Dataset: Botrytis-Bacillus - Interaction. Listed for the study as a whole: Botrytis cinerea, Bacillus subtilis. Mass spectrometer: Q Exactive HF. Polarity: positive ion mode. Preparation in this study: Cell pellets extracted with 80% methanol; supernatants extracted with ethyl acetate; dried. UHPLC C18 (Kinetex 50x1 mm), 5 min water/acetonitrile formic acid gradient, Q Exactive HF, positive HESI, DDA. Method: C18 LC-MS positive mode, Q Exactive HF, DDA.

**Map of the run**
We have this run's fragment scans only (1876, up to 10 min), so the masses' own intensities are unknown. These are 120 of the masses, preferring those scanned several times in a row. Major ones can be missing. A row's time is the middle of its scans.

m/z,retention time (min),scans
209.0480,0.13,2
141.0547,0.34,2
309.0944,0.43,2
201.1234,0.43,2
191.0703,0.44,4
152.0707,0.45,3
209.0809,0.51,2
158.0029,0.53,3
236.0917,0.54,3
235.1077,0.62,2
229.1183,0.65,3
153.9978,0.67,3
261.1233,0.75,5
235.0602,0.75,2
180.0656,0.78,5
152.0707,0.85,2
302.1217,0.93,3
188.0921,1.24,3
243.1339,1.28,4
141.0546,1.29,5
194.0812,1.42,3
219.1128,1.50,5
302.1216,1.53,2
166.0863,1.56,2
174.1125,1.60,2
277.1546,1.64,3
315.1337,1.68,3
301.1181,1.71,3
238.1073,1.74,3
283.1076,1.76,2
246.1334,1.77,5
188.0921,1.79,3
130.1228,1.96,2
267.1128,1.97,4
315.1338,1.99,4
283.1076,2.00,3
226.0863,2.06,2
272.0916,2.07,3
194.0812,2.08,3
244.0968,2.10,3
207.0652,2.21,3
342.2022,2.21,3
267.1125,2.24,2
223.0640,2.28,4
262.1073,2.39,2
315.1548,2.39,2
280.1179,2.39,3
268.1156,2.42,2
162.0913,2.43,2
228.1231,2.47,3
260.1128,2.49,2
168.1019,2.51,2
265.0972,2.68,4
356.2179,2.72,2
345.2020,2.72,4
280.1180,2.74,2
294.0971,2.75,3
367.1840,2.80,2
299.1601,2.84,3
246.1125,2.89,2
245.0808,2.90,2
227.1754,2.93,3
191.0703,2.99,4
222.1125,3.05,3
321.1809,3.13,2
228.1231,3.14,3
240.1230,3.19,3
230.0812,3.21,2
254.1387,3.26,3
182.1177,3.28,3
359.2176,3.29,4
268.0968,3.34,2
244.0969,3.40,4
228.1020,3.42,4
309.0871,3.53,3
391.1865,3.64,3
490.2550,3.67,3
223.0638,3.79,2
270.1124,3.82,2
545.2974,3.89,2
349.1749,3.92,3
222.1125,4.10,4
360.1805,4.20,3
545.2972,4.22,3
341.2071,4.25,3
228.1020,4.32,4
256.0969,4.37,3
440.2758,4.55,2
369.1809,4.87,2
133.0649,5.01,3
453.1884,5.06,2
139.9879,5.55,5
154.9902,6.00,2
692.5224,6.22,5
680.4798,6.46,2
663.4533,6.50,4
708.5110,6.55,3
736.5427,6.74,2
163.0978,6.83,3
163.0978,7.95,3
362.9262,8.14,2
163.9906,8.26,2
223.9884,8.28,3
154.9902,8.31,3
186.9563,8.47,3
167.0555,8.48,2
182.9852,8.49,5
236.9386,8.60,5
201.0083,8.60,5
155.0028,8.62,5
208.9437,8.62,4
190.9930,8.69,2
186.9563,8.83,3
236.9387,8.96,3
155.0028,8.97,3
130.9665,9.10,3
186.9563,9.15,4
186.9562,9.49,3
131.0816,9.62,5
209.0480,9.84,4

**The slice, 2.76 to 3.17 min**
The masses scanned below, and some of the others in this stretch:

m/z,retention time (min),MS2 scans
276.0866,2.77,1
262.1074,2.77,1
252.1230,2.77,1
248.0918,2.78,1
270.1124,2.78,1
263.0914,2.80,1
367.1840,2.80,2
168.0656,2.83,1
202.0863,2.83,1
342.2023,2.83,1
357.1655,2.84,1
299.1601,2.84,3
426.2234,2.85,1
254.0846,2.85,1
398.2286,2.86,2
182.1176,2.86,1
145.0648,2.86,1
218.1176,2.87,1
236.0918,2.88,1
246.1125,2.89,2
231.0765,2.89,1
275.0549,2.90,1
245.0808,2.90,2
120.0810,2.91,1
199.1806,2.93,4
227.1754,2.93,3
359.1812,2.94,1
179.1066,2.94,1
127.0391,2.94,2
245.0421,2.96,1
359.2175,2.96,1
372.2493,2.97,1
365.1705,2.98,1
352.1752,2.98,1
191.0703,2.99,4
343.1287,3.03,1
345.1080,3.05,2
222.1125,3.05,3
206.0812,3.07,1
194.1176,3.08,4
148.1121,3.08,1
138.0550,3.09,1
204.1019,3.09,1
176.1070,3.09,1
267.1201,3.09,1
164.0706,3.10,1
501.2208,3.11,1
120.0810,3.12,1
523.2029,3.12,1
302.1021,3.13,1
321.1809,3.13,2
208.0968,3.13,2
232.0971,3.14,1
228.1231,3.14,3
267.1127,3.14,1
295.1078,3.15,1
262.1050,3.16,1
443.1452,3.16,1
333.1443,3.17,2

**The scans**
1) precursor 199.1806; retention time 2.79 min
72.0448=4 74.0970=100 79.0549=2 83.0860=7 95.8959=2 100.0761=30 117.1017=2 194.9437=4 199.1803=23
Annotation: The ion is C11H23N2O+. (p = 1.00). Likely class: Organic carbonic acids and derivatives. May be an in-source fragment.
Peaks:
  74.0970 C4H12N+
  83.0860 C6H11+
  100.0761 C5H10NO+
  199.1803 C11H23N2O+ precursor

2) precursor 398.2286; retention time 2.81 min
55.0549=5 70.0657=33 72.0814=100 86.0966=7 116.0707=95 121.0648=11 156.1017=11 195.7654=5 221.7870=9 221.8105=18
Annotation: Ion C19H32N3O6+, likely [M+H]+ of C19H31N3O6; structure open. (p = 0.98). Likely class: Carboxylic acids and derivatives.
Peaks:
  55.0549 C4H7+
  70.0657 C4H8N+
  72.0814 C4H10N+
  86.0966 C5H12N+
  116.0707 C5H10NO2+
  121.0648 C8H9O+
  156.1017 C8H14NO2+

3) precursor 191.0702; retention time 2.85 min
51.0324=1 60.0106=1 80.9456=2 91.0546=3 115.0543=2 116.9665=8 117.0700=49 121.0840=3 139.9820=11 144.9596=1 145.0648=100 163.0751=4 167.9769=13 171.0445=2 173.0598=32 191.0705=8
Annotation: The ion is C11H11O3+. (p = 1.00).
Peaks:
  117.0700 C9H9+
  145.0648 C10H9O+
  163.0751 C10H11O2+
  173.0598 C11H9O2+
  191.0705 C11H11O3+ precursor

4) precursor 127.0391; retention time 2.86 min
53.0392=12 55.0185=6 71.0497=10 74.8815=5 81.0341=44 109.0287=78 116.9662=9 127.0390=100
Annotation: The ion is C6H7O3+. (p = 1.00).
Peaks:
  53.0392 C4H5+
  55.0185 C3H3O+
  71.0497 C4H7O+
  81.0341 C5H5O+
  109.0287 C6H5O2+
  127.0390 C6H7O3+ precursor

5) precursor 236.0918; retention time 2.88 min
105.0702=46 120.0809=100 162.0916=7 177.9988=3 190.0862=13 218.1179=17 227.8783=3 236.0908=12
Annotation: Ion C12H14NO4+, likely [M+H]+ of C12H13NO4; structure open. (p = 0.95).
Peaks:
  105.0702 C8H9+
  120.0809 C8H10N+
  162.0916 C10H12NO+
  190.0862 C11H12NO2+
  236.0908 C12H14NO4+ precursor

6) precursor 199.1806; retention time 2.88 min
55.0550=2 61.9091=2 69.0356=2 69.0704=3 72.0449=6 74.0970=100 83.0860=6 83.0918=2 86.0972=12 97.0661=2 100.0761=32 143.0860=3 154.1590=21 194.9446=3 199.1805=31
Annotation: The ion is C11H23N2O+. (p = 1.00). Likely class: Organic carbonic acids and derivatives. May be an in-source fragment.
Peaks:
  72.0449 C3H6NO+
  74.0970 C4H12N+
  83.0860 C6H11+
  86.0972 C5H12N+
  100.0761 C5H10NO+
  154.1590 C10H20N+
  199.1805 C11H23N2O+ precursor

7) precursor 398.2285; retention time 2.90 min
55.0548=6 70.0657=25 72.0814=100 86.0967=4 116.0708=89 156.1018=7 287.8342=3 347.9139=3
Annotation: Ion C19H32N3O6+, likely [M+H]+ of C19H31N3O6; structure open. (p = 0.99). Likely class: Carboxylic acids and derivatives.
Peaks:
  55.0548 C4H7+
  70.0657 C4H8N+
  72.0814 C4H10N+
  86.0967 C5H12N+
  116.0708 C5H10NO2+
  156.1018 C8H14NO2+

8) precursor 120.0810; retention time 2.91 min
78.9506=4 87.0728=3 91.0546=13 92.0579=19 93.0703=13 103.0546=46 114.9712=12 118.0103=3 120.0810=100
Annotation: The ion is C8H10N+. (p = 1.00).
Peaks:
  91.0546 C7H7+
  93.0703 C7H9+
  103.0546 C8H7+
  120.0810 C8H10N+ precursor

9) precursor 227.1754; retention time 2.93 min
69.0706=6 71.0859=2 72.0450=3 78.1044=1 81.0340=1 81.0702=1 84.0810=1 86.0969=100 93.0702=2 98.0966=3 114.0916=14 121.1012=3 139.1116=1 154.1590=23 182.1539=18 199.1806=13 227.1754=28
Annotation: The ion is C12H23N2O2+. (p = 1.00). Likely class: Carboxylic acids and derivatives.
Peaks:
  69.0706 C5H9+
  86.0969 C5H12N+
  114.0916 C6H12NO+
  154.1590 C10H20N+
  182.1539 C11H20NO+
  199.1806 C11H23N2O+
  227.1754 C12H23N2O2+ precursor

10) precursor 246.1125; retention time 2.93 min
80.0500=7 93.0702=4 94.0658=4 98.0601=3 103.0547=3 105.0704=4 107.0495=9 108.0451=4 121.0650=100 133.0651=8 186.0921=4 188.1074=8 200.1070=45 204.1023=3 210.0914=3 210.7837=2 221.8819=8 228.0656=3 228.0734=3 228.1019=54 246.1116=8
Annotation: The ion is C14H16NO3+. (p = 1.00).
Peaks:
  80.0500 C5H6N+
  94.0658 C6H8N+
  107.0495 C7H7O+
  108.0451 C6H6NO+
  121.0650 C8H9O+
  133.0651 C9H9O+
  186.0921 C12H12NO+
  188.1074 C12H14NO+
  200.1070 C13H14NO+
  228.1019 C14H14NO2+
  246.1116 C14H16NO3+ precursor

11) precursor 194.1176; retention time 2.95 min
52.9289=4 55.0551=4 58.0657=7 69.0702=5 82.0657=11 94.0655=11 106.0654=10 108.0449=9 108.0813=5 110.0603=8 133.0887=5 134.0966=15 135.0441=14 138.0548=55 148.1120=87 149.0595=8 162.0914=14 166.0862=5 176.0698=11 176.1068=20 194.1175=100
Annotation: Ion C11H16NO2+, likely [M+H]+ of C11H15NO2; structure open. (p = 0.73).
Peaks:
  55.0551 C4H7+
  58.0657 C3H8N+
  69.0702 C5H9+
  82.0657 C5H8N+
  94.0655 C6H8N+
  106.0654 C7H8N+
  108.0449 C6H6NO+
  108.0813 C7H10N+
  110.0603 C6H8NO+
  134.0966 C9H12N+
  135.0441 C8H7O2+
  138.0548 C7H8NO2+
  148.1120 C10H14N+
  149.0595 C9H9O2+
  162.0914 C10H12NO+
  166.0862 C9H12NO2+
  176.1068 C11H14NO+
  194.1175 C11H16NO2+ precursor

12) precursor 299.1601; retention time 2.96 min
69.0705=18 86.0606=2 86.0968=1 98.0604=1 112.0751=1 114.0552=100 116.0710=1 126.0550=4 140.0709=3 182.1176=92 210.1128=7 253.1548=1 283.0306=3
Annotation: Ion formula probably C14H23N2O5+. (p = 0.66). Likely class: Carboxylic acids and derivatives.
Peaks:
  69.0705 C5H9+
  114.0552 C5H8NO2+
  182.1176 C10H16NO2+
  210.1128 C11H16NO3+

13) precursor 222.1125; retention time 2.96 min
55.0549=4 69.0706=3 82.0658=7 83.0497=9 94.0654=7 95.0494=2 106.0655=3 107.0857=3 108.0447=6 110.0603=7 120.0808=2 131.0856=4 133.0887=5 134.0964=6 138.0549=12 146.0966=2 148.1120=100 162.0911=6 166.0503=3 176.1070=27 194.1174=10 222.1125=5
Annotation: Ion C12H16NO3+, likely [M+H]+ of C12H15NO3; structure open. (p = 0.93).
Candidates for C12H15NO3 [M+H]+, with the chance of each:
  CCC(C)C1C(=O)OCc2ccc(C=O)n21 (0.15)
  CC(C)CC1C(=O)OCc2ccc(C=O)n21 (0.12)
  Cc1ccc(C=O)n1C1C(=O)OC(C)C1C (in silico) (0.03)
  other (0.70)
Peaks:
  55.0549 C4H7+
  82.0658 C5H8N+
  83.0497 C5H7O+
  94.0654 C6H8N+
  108.0447 C6H6NO+
  110.0603 C6H8NO+
  131.0856 C10H11+
  134.0964 C9H12N+
  138.0549 C7H8NO2+
  148.1120 C10H14N+
  162.0911 C10H12NO+
  176.1070 C11H14NO+
  194.1174 C11H16NO2+
  222.1125 C12H16NO3+ precursor

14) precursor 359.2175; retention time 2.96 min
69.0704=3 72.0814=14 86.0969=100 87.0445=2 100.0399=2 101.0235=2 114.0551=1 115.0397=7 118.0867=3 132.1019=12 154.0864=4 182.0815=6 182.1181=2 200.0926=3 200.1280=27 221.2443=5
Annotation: Ion C17H31N2O6+, likely [M+H]+ of C17H30N2O6; structure open. (p = 0.97). Likely class: Carboxylic acids and derivatives.
Candidates for C17H30N2O6 [M+H]+, with the chance of each:
  CCC(C)C(NC(=O)C(NC(=O)CCCC(=O)O)C(C)CC)C(=O)O (in silico) (0.12)
  other (0.88)
Peaks:
  72.0814 C4H10N+
  86.0969 C5H12N+
  115.0397 C5H7O3+
  132.1019 C6H14NO2+
  154.0864 C8H12NO2+
  182.0815 C9H12NO3+
  200.1280 C10H18NO3+

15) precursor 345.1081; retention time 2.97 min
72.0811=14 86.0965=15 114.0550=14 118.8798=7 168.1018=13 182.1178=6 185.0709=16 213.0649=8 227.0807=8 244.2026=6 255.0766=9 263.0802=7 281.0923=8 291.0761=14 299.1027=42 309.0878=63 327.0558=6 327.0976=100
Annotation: Ion C17H17N2O6+, likely [M+H]+ of C17H16N2O6; structure open. (p = 0.96).
Candidates for C17H16N2O6 [M+H]+, with the chance of each:
  O=C(O)c1cc2c([nH]c3ccccc32)c(C(=O)CC(O)C(O)CO)n1 (in silico) (0.07)
  O=C(C(=O)C(O)C(O)C(O)CO)c1nccc2c1[nH]c1ccccc12 (in silico) (0.03)
  other (0.90)
Peaks:
  72.0811 C4H10N+
  114.0550 C5H8NO2+
  185.0709 C11H9N2O+
  255.0766 C14H11N2O3+
  281.0923 C16H13N2O3+
  291.0761 C17H11N2O3+
  299.1027 C16H15N2O4+
  309.0878 C17H13N2O4+
  327.0976 C17H15N2O5+

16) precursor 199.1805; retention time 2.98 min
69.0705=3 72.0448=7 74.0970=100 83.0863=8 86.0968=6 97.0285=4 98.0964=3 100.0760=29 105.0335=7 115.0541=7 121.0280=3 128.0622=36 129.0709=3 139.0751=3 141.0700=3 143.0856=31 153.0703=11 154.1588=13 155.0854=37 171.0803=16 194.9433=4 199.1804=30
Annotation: The ion is C11H23N2O+. (p = 0.98). Likely class: Organic carbonic acids and derivatives. May be an in-source fragment.
Peaks:
  72.0448 C3H6NO+
  74.0970 C4H12N+
  83.0863 C6H11+
  86.0968 C5H12N+
  100.0760 C5H10NO+
  154.1588 C10H20N+
  199.1804 C11H23N2O+ precursor

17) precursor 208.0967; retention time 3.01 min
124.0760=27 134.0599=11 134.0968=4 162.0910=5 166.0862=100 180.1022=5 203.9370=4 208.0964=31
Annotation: Ion C11H14NO3+, likely [M+H]+ of C11H13NO3; structure open. (p = 0.94).
Peaks:
  124.0760 C7H10NO+
  134.0599 C8H8NO+
  162.0910 C10H12NO+
  166.0862 C9H12NO2+
  180.1022 C10H14NO2+
  208.0964 C11H14NO3+ precursor

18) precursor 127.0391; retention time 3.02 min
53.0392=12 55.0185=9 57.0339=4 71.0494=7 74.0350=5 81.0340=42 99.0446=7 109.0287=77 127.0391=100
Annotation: The ion is C6H7O3+. (p = 1.00).
Peaks:
  53.0392 C4H5+
  55.0185 C3H3O+
  57.0339 C3H5O+
  71.0494 C4H7O+
  81.0340 C5H5O+
  99.0446 C5H7O2+
  109.0287 C6H5O2+
  127.0391 C6H7O3+ precursor

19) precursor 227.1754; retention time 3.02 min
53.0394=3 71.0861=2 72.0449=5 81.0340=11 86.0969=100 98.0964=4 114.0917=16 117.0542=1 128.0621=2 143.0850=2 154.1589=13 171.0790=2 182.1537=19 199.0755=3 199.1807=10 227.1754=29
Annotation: The ion is C12H23N2O2+. (p = 1.00). Likely class: Carboxylic acids and derivatives.
Peaks:
  72.0449 C3H6NO+
  81.0340 C5H5O+
  86.0969 C5H12N+
  98.0964 C6H12N+
  114.0917 C6H12NO+
  154.1589 C10H20N+
  182.1537 C11H20NO+
  199.1807 C11H23N2O+
  227.1754 C12H23N2O2+ precursor

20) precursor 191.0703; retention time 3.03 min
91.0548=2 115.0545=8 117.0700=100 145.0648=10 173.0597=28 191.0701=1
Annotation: The ion is C11H11O3+. (p = 1.00).
Peaks:
  115.0545 C9H7+
  117.0700 C9H9+
  145.0648 C10H9O+
  173.0597 C11H9O2+
  191.0701 C11H11O3+ precursor

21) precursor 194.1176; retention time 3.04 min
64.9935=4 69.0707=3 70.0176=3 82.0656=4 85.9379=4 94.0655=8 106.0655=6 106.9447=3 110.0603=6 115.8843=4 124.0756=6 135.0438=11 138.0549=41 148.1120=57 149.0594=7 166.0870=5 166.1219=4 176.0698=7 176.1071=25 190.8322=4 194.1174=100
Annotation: The ion is C11H16NO2+. May be an in-source fragment. (p = 1.00).
Peaks:
  69.0707 C5H9+
  82.0656 C5H8N+
  94.0655 C6H8N+
  106.0655 C7H8N+
  110.0603 C6H8NO+
  124.0756 C7H10NO+
  135.0438 C8H7O2+
  138.0549 C7H8NO2+
  148.1120 C10H14N+
  149.0594 C9H9O2+
  166.0870 C9H12NO2+
  166.1219 C10H16NO+
  176.1071 C11H14NO+
  194.1174 C11H16NO2+ precursor

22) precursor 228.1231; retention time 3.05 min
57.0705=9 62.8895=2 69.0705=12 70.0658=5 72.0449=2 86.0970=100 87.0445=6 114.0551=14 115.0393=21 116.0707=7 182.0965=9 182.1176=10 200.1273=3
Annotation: The ion is C11H18NO4+. (p = 1.00). Likely class: Carboxylic acids and derivatives.
Candidates for C11H19NO5 [M+H-H2O]+, with the chance of each:
  2-(4-carboxybutanoylamino)-3-methylpentanoic acid, CCC(C)C(NC(=O)CCCC(=O)O)C(=O)O (0.10)
  other (0.90)
Peaks:
  57.0705 C4H9+
  69.0705 C5H9+
  70.0658 C4H8N+
  86.0970 C5H12N+
  87.0445 C4H7O2+
  114.0551 C5H8NO2+
  115.0393 C5H7O3+
  116.0707 C5H10NO2+
  182.1176 C10H16NO2+

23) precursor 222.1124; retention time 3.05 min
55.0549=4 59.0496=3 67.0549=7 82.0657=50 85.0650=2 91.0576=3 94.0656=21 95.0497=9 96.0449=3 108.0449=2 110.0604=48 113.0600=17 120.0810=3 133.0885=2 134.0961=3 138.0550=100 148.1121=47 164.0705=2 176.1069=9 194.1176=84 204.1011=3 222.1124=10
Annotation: Ion C12H16NO3+, likely [M+H]+ of C12H15NO3; structure open. (p = 0.80).
Candidates for C12H15NO3 [M+H]+, with the chance of each:
  CCC(C)C1C(=O)OCc2ccc(C=O)n21 (0.31)
  Cc1ccc(C=O)n1C1C(=O)OC(C)C1C (in silico) (0.03)
  other (0.66)
Peaks:
  67.0549 C5H7+
  82.0657 C5H8N+
  94.0656 C6H8N+
  95.0497 C6H7O+
  110.0604 C6H8NO+
  113.0600 C6H9O2+
  138.0550 C7H8NO2+
  148.1121 C10H14N+
  176.1069 C11H14NO+
  194.1176 C11H16NO2+
  222.1124 C12H16NO3+ precursor

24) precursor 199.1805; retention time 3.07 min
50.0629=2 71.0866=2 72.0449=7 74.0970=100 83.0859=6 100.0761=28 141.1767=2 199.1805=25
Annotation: The ion is C11H23N2O+. (p = 1.00). Likely class: Organic carbonic acids and derivatives. May be an in-source fragment.
Peaks:
  72.0449 C3H6NO+
  74.0970 C4H12N+
  83.0859 C6H11+
  100.0761 C5H10NO+
  199.1805 C11H23N2O+ precursor

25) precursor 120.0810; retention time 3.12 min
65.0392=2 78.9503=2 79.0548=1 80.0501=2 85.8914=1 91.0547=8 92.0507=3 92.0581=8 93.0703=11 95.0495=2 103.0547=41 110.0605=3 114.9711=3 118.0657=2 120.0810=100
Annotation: The ion is C8H10N+. (p = 1.00). Likely class: Organonitrogen compounds.
Peaks:
  65.0392 C5H5+
  80.0501 C5H6N+
  91.0547 C7H7+
  93.0703 C7H9+
  103.0547 C8H7+
  120.0810 C8H10N+ precursor

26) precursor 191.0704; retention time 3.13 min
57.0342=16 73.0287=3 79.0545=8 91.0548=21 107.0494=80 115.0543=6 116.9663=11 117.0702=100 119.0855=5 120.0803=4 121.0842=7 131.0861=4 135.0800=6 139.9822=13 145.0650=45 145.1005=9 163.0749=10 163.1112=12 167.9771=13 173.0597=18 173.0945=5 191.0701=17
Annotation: The ion is C11H11O3+. (p = 1.00).
Peaks:
  57.0342 C3H5O+
  79.0545 C6H7+
  91.0548 C7H7+
  107.0494 C7H7O+
  115.0543 C9H7+
  117.0702 C9H9+
  119.0855 C9H11+
  135.0800 C9H11O+
  145.0650 C10H9O+
  163.0749 C10H11O2+
  173.0597 C11H9O2+
  191.0701 C11H11O3+ precursor

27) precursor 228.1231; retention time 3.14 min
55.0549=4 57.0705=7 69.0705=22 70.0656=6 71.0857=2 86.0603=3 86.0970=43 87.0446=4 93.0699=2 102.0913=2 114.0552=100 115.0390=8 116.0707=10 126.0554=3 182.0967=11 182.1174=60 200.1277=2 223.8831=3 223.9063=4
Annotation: The ion is C11H18NO4+. (p = 1.00). Likely class: Carboxylic acids and derivatives.
Candidates, with the chance of each:
  CCC(C)C(C(=O)O)N1C(=O)CC(C)C1=O as [M+H]+ (0.06)
  CCC(C)C(NC(=O)C(C)CC(=O)O)C(=O)O as [M+H-H2O]+ (in silico) (0.04)
  other (0.90)
Peaks:
  57.0705 C4H9+
  69.0705 C5H9+
  70.0656 C4H8N+
  86.0970 C5H12N+
  114.0552 C5H8NO2+
  115.0390 C5H7O3+
  116.0707 C5H10NO2+
  182.1174 C10H16NO2+

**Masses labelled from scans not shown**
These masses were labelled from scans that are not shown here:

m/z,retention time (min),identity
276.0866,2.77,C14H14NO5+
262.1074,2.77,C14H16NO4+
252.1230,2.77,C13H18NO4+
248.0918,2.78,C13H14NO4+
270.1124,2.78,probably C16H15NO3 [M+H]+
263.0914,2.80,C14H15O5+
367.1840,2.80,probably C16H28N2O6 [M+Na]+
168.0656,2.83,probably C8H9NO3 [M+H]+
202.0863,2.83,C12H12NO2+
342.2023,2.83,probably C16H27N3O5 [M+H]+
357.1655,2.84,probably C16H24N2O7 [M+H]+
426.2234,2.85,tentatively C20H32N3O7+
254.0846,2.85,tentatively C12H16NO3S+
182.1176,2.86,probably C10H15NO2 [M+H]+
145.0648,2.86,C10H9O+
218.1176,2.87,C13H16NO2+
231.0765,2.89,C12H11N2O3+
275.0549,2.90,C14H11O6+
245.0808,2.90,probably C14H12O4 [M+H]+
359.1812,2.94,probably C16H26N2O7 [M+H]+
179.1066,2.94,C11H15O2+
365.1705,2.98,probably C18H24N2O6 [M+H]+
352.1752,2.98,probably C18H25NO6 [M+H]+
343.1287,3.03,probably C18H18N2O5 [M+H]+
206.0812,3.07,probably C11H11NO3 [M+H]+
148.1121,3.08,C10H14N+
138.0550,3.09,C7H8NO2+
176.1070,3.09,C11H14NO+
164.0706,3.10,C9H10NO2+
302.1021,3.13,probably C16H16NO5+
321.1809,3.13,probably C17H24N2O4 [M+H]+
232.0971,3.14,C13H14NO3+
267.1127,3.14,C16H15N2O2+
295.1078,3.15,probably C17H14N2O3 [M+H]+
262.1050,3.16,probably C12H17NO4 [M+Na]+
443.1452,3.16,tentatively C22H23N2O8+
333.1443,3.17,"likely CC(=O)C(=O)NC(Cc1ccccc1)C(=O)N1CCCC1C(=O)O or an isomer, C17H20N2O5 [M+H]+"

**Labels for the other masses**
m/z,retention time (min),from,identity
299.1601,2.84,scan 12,tentatively C14H23N2O5+
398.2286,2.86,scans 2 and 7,probably C19H31N3O6 [M+H]+
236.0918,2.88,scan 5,probably C12H13NO4 [M+H]+
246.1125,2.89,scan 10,C14H16NO3+
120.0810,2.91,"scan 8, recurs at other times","C8H10N+ (perhaps background, or a peak's tail)"
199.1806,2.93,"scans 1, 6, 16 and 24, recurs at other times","C11H23N2O+ (perhaps background, or a peak's tail)"
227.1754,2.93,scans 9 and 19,C12H23N2O2+
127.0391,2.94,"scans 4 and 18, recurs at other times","C6H7O3+ (perhaps background, or a peak's tail)"
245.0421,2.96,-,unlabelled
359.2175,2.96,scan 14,probably C17H30N2O6 [M+H]+
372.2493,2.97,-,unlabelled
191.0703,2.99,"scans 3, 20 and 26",C11H11O3+
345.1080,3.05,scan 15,probably C17H16N2O6 [M+H]+
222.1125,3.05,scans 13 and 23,probably C12H15NO3 [M+H]+
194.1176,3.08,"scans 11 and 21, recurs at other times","probably C11H15NO2 [M+H]+ (perhaps background, or a peak's tail)"
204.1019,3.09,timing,probably [M+H-H2O]+ of the molecule that gives 222.1125 (C12H15NO3)
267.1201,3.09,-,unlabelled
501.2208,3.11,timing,probably [2M+Na]+ of the molecule that gives 262.1050 (C12H17NO4)
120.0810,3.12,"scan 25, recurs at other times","C8H10N+ (perhaps background, or a peak's tail)"
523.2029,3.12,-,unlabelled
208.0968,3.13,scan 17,probably C11H13NO3 [M+H]+
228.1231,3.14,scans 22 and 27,C11H18NO4+

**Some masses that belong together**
- At 3.05 min, 2 masses probably come from one molecule, C12H15NO3: 222.1125 [M+H]+ and 204.1019 [M+H-H2O]+.
- At 3.16 min, 2 masses probably come from one molecule, C12H17NO4: 262.1050 [M+Na]+ and 501.2208 [2M+Na]+.